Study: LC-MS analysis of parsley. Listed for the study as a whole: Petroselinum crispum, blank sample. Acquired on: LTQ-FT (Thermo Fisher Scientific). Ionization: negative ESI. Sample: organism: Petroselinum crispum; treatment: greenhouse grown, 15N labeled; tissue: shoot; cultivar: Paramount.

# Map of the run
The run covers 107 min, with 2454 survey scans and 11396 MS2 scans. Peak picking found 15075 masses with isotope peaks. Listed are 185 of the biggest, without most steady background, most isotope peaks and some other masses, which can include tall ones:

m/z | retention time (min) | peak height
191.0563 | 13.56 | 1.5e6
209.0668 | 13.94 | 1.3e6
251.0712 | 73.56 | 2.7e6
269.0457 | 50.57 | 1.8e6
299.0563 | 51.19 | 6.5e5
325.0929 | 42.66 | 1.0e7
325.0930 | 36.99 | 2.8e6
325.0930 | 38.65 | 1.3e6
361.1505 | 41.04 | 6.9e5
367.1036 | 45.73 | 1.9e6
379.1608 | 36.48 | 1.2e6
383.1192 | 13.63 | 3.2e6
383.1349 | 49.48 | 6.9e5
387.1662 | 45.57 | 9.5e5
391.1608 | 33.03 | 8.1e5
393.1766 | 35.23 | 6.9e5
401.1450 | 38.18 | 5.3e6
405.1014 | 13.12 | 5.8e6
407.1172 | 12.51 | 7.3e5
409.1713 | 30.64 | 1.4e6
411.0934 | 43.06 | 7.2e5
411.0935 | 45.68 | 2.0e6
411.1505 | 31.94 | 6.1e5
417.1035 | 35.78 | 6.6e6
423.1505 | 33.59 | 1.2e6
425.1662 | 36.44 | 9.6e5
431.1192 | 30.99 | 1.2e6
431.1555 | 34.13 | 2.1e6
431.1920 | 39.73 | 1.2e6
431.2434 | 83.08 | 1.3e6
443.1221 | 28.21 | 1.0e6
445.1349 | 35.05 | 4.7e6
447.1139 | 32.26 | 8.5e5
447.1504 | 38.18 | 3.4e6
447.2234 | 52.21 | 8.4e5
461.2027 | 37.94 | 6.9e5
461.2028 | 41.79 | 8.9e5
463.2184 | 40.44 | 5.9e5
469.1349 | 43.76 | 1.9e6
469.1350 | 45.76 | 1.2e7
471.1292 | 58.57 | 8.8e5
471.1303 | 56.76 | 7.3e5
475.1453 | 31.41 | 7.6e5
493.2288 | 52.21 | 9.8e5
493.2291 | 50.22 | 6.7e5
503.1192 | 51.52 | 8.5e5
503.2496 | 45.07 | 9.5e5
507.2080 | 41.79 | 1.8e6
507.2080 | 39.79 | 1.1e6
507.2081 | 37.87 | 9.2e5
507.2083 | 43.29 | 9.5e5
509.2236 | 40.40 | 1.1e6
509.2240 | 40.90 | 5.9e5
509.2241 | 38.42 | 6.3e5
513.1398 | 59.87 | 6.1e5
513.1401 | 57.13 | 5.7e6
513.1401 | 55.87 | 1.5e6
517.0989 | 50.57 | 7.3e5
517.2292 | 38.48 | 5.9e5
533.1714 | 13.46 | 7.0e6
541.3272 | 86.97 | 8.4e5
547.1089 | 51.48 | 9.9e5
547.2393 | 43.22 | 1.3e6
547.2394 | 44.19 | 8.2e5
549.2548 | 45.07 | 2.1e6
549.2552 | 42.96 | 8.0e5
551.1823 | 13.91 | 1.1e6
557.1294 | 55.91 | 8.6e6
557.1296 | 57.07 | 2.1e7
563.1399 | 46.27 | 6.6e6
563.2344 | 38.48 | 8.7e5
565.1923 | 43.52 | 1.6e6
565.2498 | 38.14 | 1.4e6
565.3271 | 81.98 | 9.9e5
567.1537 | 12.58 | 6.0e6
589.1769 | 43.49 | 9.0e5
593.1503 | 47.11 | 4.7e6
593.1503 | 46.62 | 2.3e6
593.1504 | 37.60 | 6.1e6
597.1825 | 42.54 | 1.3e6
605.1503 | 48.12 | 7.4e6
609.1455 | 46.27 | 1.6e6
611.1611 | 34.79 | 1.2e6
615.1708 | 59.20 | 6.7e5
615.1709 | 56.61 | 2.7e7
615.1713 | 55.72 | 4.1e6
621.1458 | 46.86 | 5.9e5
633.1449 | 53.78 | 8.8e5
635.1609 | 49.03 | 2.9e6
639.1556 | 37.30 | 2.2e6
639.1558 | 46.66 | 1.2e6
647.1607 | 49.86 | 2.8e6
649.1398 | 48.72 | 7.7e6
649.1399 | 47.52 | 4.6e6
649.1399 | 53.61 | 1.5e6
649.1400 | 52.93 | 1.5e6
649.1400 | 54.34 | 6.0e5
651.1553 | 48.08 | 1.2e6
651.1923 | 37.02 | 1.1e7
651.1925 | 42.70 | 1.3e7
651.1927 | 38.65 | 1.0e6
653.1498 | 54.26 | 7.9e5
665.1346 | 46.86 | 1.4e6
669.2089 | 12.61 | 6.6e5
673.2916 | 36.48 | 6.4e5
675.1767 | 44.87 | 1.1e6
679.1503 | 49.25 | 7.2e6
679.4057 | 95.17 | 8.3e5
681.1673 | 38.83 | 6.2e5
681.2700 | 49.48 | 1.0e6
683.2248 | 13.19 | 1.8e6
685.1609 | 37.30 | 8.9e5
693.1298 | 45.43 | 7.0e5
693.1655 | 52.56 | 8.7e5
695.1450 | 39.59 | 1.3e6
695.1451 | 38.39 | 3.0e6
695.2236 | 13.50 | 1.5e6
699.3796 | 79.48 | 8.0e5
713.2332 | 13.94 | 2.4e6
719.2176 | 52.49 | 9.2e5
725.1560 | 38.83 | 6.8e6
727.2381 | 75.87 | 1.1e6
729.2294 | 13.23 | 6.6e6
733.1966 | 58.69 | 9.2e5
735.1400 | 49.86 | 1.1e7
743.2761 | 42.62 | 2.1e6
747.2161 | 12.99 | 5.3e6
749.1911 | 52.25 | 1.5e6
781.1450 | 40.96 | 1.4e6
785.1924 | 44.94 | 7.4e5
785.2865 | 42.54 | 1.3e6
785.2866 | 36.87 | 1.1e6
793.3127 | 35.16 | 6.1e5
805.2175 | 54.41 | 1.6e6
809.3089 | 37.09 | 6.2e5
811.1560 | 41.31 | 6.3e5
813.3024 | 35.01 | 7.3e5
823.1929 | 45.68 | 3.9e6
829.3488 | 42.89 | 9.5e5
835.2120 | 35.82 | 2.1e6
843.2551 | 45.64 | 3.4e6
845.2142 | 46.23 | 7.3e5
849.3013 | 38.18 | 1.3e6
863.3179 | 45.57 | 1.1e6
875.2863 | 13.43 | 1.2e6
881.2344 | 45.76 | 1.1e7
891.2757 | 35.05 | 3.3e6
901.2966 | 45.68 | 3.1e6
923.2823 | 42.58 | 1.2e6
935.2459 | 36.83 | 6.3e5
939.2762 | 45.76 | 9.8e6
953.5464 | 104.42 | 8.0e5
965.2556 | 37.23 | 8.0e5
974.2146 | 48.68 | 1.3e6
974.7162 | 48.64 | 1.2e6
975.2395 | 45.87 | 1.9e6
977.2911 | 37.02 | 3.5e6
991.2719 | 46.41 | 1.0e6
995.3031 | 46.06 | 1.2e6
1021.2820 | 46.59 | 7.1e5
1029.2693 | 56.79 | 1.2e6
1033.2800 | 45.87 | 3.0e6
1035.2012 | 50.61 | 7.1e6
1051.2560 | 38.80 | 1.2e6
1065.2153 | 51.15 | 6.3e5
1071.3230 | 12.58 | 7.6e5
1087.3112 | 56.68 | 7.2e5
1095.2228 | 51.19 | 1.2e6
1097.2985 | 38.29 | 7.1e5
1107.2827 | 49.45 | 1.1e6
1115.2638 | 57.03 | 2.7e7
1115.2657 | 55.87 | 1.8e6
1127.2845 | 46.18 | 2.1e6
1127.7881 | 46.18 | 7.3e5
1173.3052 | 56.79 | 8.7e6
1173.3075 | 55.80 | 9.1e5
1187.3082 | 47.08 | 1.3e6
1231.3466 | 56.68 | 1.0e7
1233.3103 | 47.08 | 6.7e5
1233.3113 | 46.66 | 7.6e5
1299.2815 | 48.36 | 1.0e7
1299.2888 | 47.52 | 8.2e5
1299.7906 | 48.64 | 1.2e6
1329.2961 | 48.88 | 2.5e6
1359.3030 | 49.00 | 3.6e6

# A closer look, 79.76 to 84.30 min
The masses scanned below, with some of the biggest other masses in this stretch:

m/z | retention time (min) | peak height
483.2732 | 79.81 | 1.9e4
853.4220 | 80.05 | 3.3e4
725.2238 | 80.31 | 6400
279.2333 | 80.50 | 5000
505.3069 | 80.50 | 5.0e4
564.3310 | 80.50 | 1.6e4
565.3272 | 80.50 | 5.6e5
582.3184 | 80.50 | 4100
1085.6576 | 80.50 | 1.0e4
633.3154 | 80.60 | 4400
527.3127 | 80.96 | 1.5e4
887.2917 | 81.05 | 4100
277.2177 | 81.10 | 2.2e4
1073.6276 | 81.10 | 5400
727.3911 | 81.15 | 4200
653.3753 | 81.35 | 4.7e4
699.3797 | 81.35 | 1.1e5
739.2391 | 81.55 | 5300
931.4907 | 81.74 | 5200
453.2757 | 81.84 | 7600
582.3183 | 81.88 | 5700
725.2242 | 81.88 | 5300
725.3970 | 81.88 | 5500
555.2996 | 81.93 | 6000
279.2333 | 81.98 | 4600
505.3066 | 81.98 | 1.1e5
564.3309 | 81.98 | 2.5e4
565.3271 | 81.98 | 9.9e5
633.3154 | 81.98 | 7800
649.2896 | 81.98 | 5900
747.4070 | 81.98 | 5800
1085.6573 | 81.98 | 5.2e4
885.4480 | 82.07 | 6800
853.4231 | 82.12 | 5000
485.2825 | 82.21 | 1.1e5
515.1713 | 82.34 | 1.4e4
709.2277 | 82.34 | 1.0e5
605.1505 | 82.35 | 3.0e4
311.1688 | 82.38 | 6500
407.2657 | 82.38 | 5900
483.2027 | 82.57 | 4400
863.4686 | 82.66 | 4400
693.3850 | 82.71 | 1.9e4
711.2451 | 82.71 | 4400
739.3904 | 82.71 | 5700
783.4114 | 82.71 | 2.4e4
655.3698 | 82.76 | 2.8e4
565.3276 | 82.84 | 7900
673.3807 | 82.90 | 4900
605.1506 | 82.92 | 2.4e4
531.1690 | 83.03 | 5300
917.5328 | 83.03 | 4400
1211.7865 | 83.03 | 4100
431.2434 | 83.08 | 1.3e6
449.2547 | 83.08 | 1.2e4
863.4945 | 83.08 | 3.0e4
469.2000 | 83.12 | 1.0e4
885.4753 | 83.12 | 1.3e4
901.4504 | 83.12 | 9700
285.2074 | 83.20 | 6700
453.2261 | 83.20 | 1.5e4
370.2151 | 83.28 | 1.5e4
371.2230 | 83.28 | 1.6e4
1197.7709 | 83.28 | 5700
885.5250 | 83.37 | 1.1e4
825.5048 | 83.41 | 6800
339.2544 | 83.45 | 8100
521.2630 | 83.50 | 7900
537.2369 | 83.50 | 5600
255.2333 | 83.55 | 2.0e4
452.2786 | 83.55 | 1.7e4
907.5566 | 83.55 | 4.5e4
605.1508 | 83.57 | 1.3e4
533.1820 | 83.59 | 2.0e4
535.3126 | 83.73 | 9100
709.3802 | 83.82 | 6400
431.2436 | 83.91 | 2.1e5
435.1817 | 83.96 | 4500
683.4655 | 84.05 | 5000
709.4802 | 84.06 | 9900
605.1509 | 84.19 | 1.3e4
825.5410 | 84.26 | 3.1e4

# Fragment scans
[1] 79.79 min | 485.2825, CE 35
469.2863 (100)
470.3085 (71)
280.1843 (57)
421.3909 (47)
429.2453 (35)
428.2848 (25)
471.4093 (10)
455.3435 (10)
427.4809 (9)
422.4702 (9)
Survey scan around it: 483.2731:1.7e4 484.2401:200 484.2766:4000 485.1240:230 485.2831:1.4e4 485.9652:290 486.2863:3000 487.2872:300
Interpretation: Tentative composition C29H42O4P-. A better scan would help confirm this.

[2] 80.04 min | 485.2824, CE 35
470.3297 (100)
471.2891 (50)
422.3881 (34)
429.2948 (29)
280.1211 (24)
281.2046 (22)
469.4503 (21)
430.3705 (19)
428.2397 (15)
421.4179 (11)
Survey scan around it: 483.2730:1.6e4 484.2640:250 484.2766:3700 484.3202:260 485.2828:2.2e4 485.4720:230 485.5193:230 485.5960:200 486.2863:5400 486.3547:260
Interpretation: Tentative composition C29H42O4P-. A better scan would help confirm this. Much of the strong signal is not assigned to this ion.

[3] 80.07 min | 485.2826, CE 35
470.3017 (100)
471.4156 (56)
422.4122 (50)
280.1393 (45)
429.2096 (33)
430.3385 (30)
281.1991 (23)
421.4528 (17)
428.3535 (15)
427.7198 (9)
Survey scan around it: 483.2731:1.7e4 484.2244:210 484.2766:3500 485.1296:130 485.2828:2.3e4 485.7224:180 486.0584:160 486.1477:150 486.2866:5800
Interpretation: Tentative composition C29H42O4P-. A better scan would help confirm this. Much of the strong signal is not assigned to this ion.

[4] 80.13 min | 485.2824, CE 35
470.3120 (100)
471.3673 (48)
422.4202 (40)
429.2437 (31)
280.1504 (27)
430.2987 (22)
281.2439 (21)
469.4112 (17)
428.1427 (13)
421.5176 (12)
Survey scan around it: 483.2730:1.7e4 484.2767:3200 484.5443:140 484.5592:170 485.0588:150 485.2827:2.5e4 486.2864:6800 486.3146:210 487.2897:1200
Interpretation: Tentative composition C29H42O4P-. A better scan would help confirm this. Much of the strong signal is not assigned to this ion.

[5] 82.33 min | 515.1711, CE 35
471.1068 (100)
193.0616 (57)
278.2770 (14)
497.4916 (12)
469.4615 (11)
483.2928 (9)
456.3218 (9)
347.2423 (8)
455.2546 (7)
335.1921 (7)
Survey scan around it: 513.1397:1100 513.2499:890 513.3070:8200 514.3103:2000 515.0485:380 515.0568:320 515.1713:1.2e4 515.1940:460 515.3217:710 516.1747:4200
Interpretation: Tentative composition C30H27O8-.
Annotated peaks: 471.1068 C27H19O8- (loss of C3H8)

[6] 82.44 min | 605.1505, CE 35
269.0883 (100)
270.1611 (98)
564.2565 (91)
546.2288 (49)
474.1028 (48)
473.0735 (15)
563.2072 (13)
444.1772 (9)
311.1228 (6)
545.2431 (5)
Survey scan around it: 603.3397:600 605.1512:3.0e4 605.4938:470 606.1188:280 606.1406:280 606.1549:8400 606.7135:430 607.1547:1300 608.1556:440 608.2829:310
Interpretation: Tentative composition C28H29O15-.

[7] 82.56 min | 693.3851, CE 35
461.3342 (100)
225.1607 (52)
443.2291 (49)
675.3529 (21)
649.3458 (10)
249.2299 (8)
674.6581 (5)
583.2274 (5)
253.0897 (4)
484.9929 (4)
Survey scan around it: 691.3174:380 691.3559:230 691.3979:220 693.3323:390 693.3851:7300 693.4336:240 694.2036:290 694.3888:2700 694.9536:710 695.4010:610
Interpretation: Tentative composition C37H57O12-. A better scan would help confirm this.

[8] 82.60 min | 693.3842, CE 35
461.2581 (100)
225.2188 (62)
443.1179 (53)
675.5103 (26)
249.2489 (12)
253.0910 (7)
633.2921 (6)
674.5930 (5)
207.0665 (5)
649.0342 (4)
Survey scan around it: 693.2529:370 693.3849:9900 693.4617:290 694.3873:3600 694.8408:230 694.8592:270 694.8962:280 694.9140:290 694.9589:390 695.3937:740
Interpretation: Tentative composition C37H57O12-.

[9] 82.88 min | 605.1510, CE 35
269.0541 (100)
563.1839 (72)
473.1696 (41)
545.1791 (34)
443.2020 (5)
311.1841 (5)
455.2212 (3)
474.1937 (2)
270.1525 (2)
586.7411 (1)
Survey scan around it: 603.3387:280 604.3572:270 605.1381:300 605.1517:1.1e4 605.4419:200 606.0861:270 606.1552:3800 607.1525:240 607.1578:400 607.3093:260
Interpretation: Ion formula C28H29O15-; adduct and structure open. A better scan would help confirm this. Much of the strong signal is not assigned to this ion.

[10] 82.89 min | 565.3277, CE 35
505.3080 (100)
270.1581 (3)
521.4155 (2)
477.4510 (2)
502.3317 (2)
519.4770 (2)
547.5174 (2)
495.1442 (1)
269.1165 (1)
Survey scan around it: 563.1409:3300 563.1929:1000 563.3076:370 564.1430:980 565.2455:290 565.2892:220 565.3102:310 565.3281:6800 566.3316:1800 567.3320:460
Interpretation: Precursor loses C2H4O2 to 505.3080. Candidate ion formulas, none certain: C33H45N2O6- 0.23.

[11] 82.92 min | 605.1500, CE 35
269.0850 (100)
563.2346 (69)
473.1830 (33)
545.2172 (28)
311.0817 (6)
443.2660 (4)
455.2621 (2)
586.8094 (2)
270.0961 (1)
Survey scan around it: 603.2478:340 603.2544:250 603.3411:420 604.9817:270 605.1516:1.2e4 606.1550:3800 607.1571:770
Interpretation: Ion formula C28H29O15-; adduct and structure open. A better scan would help confirm this. Much of the strong signal is not assigned to this ion.

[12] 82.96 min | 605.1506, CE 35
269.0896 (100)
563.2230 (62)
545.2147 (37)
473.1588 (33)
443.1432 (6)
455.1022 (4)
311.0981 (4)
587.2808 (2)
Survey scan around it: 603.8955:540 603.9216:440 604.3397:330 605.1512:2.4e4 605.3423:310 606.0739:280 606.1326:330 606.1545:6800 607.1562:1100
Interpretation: Ion formula C28H29O15-; adduct and structure open. A better scan would help confirm this. Much of the strong signal is not assigned to this ion.

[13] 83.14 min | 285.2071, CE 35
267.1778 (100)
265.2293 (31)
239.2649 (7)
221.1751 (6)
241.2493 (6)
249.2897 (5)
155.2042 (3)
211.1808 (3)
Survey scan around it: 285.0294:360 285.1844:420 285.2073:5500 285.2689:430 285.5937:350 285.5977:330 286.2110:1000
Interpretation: Tentative composition C16H29O4-. Much of the strong signal is not assigned to this ion.

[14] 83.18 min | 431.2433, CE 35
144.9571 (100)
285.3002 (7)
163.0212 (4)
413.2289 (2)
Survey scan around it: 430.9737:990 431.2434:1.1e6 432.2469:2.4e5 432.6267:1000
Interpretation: Tentative composition C25H35O6-. A better scan would help confirm this. Much of the strong signal is not assigned to this ion.

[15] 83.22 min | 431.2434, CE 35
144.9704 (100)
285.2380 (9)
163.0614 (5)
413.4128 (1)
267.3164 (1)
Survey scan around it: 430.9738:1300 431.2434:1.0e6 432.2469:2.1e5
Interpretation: Tentative composition C25H35O6-. A better scan would help confirm this. Much of the strong signal is not assigned to this ion.

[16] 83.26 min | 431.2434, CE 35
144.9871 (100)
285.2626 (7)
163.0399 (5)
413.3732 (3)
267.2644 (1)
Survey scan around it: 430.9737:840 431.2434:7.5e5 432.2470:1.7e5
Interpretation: Tentative composition C25H35O6-. A better scan would help confirm this. Much of the strong signal is not assigned to this ion.

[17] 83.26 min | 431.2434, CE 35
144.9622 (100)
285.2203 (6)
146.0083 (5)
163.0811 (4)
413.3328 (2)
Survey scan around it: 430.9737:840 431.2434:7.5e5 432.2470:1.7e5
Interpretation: Tentative composition C25H35O6-. A better scan would help confirm this. Much of the strong signal is not assigned to this ion.

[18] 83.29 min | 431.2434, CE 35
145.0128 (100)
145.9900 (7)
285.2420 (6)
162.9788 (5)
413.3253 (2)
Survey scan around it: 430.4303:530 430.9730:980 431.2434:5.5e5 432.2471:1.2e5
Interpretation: Tentative composition C25H35O6-. A better scan would help confirm this.

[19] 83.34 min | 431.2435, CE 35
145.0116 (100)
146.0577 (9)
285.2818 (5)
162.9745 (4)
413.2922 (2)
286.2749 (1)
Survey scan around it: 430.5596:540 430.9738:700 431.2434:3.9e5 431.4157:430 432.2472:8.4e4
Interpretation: Tentative composition C25H35O6-. A better scan would help confirm this. Much of the strong signal is not assigned to this ion.

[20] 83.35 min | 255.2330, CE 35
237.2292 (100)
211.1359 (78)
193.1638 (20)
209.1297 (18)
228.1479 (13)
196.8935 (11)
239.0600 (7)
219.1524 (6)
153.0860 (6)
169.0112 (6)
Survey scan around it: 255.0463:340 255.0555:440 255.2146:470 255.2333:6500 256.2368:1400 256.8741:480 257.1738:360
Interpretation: Tentative composition C16H31O2-. Much of the strong signal is not assigned to this ion.

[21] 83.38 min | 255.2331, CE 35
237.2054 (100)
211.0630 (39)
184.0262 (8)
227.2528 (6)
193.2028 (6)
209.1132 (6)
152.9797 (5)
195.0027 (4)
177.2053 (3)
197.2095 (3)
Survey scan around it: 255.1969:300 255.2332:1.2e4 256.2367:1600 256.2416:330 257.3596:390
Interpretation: Tentative composition C16H31O2-. Much of the strong signal is not assigned to this ion.

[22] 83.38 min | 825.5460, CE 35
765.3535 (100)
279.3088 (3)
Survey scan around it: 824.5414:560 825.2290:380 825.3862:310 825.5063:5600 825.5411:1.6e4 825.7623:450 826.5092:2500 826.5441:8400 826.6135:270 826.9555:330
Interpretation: Tentative composition C45H79NO10P-. What was isolated is the M+1 isotope of that ion.

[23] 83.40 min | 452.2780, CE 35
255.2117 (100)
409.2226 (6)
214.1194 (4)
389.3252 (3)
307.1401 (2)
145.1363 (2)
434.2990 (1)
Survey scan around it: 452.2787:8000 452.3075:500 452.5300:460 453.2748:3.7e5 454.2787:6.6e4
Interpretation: C21H43NO7P-; most likely C21H44NO7P as [M-H]-. No structure assigned. A better scan would help confirm this.
Annotated peaks: 255.2117 C19H27-

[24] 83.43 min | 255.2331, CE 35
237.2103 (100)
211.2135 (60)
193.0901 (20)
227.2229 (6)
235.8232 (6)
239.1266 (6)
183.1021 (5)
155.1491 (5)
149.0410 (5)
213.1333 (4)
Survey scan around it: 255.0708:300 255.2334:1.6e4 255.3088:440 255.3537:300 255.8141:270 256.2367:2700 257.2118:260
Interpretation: Tentative composition C16H31O2-. Much of the strong signal is not assigned to this ion.

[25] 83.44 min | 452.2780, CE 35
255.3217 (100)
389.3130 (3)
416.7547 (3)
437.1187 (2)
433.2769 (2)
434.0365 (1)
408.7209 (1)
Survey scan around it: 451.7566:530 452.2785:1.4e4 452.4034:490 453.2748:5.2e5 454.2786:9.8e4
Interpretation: Tentative composition C21H43NO7P-. Much of the strong signal is not assigned to this ion.

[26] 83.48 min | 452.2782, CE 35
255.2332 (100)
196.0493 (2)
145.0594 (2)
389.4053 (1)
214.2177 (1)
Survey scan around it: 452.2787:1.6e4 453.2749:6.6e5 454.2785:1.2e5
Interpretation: A weak lead: LPE 16:0, C21H44NO7P, [M-H]-.
Annotated peaks: 255.2332 C16H31O2-

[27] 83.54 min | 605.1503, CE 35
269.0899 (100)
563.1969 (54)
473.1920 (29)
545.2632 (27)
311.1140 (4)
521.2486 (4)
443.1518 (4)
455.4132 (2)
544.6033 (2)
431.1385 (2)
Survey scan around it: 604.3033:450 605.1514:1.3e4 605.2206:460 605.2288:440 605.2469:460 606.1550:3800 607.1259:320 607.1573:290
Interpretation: Tentative composition C28H29O15-. A better scan would help confirm this. Much of the strong signal is not assigned to this ion.

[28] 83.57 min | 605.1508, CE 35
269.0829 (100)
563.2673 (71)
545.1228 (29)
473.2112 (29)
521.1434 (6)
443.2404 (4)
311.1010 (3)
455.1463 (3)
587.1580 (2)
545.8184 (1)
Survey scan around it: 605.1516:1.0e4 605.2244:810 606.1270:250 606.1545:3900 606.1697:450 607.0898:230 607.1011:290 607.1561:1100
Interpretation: Tentative composition C28H29O15-. A better scan would help confirm this. Much of the strong signal is not assigned to this ion.

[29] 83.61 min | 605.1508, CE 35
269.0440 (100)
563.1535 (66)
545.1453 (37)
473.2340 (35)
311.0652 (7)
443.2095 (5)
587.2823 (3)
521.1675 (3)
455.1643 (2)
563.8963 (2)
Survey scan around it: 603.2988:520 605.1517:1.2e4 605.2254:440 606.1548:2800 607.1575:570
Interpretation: Ion formula C28H29O15-; adduct and structure open. A better scan would help confirm this. Much of the strong signal is not assigned to this ion.

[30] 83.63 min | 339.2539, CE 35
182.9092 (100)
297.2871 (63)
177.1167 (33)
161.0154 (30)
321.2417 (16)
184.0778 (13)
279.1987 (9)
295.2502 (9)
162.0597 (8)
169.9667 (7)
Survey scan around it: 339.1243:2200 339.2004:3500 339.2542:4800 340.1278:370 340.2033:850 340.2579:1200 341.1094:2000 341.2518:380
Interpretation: Tentative composition C20H35O4-. Much of the strong signal is not assigned to this ion. The spectrum may be mixed.

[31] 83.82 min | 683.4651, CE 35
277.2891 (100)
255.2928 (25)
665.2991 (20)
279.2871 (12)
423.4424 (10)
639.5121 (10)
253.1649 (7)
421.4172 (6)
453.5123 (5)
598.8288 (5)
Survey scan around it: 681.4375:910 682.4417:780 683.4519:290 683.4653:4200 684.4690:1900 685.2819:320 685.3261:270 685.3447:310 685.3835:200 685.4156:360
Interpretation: Candidate ion formulas, none certain: C40H63N2O7- 0.10.

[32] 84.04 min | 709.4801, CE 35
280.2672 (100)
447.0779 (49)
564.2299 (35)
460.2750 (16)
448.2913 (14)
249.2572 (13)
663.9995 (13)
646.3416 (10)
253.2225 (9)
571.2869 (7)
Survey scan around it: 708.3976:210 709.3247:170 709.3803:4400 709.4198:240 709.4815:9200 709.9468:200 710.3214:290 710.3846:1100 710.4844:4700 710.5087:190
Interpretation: Tentative composition C40H70O8P-. A better scan would help confirm this. Much of the strong signal is not assigned to this ion.

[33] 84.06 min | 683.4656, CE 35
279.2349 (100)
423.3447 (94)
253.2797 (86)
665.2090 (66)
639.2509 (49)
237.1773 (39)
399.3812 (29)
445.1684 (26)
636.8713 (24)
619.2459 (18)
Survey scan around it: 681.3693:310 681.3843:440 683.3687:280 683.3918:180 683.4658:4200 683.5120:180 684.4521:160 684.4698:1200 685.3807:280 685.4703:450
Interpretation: Tentative composition C38H68O8P-. Much of the strong signal is not assigned to this ion.

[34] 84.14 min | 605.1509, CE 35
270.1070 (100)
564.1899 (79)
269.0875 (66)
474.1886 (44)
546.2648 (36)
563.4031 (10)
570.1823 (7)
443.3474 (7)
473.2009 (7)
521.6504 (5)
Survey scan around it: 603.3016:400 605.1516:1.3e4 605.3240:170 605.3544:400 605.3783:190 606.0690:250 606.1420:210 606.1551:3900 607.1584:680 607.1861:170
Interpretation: Tentative composition C28H29O15-. A better scan would help confirm this.

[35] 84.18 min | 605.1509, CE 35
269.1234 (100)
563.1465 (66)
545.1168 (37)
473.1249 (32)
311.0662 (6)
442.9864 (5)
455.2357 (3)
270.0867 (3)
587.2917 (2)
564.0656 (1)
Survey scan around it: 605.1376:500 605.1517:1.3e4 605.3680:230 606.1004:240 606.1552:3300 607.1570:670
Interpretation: Tentative composition C28H29O15-. A better scan would help confirm this.

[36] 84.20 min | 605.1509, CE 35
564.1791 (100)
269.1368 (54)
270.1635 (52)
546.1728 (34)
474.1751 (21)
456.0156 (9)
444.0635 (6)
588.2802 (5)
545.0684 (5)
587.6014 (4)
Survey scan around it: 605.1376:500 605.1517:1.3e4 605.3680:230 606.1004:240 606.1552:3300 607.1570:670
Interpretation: Tentative composition C28H29O15-. A better scan would help confirm this. Much of the strong signal is not assigned to this ion.

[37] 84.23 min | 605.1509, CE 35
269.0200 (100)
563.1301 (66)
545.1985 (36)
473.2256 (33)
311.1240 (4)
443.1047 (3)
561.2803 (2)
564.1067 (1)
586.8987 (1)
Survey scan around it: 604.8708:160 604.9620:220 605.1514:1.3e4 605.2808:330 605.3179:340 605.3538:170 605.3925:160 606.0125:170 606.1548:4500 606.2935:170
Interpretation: Tentative composition C28H29O15-. A better scan would help confirm this. Much of the strong signal is not assigned to this ion.

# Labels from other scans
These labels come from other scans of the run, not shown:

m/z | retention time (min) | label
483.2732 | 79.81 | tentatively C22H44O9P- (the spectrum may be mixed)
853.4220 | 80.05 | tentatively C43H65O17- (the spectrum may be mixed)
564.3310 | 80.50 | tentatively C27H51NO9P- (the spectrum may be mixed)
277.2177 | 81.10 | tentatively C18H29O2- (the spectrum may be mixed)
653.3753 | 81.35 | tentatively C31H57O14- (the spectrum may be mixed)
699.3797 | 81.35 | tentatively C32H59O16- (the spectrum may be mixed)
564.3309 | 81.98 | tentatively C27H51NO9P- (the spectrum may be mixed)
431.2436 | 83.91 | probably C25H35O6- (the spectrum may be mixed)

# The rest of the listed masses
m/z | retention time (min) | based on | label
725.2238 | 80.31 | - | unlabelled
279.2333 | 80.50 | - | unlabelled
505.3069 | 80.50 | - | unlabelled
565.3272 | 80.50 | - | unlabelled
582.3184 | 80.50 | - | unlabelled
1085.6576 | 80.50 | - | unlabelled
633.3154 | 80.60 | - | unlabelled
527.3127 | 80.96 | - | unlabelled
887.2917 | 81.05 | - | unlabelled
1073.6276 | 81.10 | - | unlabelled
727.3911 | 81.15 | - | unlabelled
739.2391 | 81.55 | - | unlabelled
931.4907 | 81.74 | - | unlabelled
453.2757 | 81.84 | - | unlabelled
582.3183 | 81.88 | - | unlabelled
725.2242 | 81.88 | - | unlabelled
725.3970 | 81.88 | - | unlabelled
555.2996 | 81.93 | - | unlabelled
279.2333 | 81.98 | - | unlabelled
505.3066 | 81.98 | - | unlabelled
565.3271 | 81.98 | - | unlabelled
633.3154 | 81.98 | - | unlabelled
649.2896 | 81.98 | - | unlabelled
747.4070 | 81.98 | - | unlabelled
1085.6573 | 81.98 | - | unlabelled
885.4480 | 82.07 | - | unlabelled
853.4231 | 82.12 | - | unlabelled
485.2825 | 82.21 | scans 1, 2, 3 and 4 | tentatively C29H42O4P-
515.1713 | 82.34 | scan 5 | tentatively C30H27O8-
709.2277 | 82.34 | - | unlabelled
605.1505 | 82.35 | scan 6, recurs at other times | tentatively C28H29O15- (perhaps background, or a peak's tail)
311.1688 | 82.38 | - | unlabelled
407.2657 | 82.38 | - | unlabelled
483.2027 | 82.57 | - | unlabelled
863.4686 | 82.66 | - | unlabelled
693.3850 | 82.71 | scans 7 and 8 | tentatively C37H57O12-
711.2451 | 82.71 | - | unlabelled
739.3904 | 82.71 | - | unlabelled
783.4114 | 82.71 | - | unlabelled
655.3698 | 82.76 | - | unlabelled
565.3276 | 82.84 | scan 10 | unlabelled
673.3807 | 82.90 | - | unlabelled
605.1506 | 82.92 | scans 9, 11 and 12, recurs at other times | probably C28H29O15- (the spectrum may be mixed) (perhaps background, or a peak's tail)
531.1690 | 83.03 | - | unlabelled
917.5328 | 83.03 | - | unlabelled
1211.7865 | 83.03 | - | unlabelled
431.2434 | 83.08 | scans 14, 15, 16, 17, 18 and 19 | tentatively C25H35O6- (the spectrum may be mixed)
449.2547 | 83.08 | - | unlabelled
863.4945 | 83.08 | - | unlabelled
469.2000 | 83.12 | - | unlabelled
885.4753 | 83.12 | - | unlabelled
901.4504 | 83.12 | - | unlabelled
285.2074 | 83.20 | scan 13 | tentatively C16H29O4- (the spectrum may be mixed)
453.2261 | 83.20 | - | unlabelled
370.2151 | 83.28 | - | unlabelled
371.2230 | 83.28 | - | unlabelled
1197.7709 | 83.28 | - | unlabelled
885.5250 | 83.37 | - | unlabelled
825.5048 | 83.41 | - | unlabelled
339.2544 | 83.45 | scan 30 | tentatively C20H35O4- (the spectrum may be mixed)
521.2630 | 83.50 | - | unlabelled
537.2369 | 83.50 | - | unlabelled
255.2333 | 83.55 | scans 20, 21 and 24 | tentatively C16H31O2- (the spectrum may be mixed)
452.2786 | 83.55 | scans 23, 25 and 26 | tentatively LPE 16:0, C21H44NO7P [M-H]-
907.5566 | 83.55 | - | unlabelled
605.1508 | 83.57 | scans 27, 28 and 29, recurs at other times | tentatively C28H29O15- (the spectrum may be mixed) (perhaps background, or a peak's tail)
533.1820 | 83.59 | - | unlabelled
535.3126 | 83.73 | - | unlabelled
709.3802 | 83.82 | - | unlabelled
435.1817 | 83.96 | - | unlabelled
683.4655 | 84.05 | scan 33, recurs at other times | tentatively C38H68O8P- (the spectrum may be mixed) (perhaps background, or a peak's tail)
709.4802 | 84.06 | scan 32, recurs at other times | tentatively C40H70O8P- (the spectrum may be mixed) (perhaps background, or a peak's tail)
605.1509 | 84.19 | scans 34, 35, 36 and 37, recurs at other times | tentatively C28H29O15- (perhaps background, or a peak's tail)
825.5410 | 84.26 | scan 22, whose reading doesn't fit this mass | unlabelled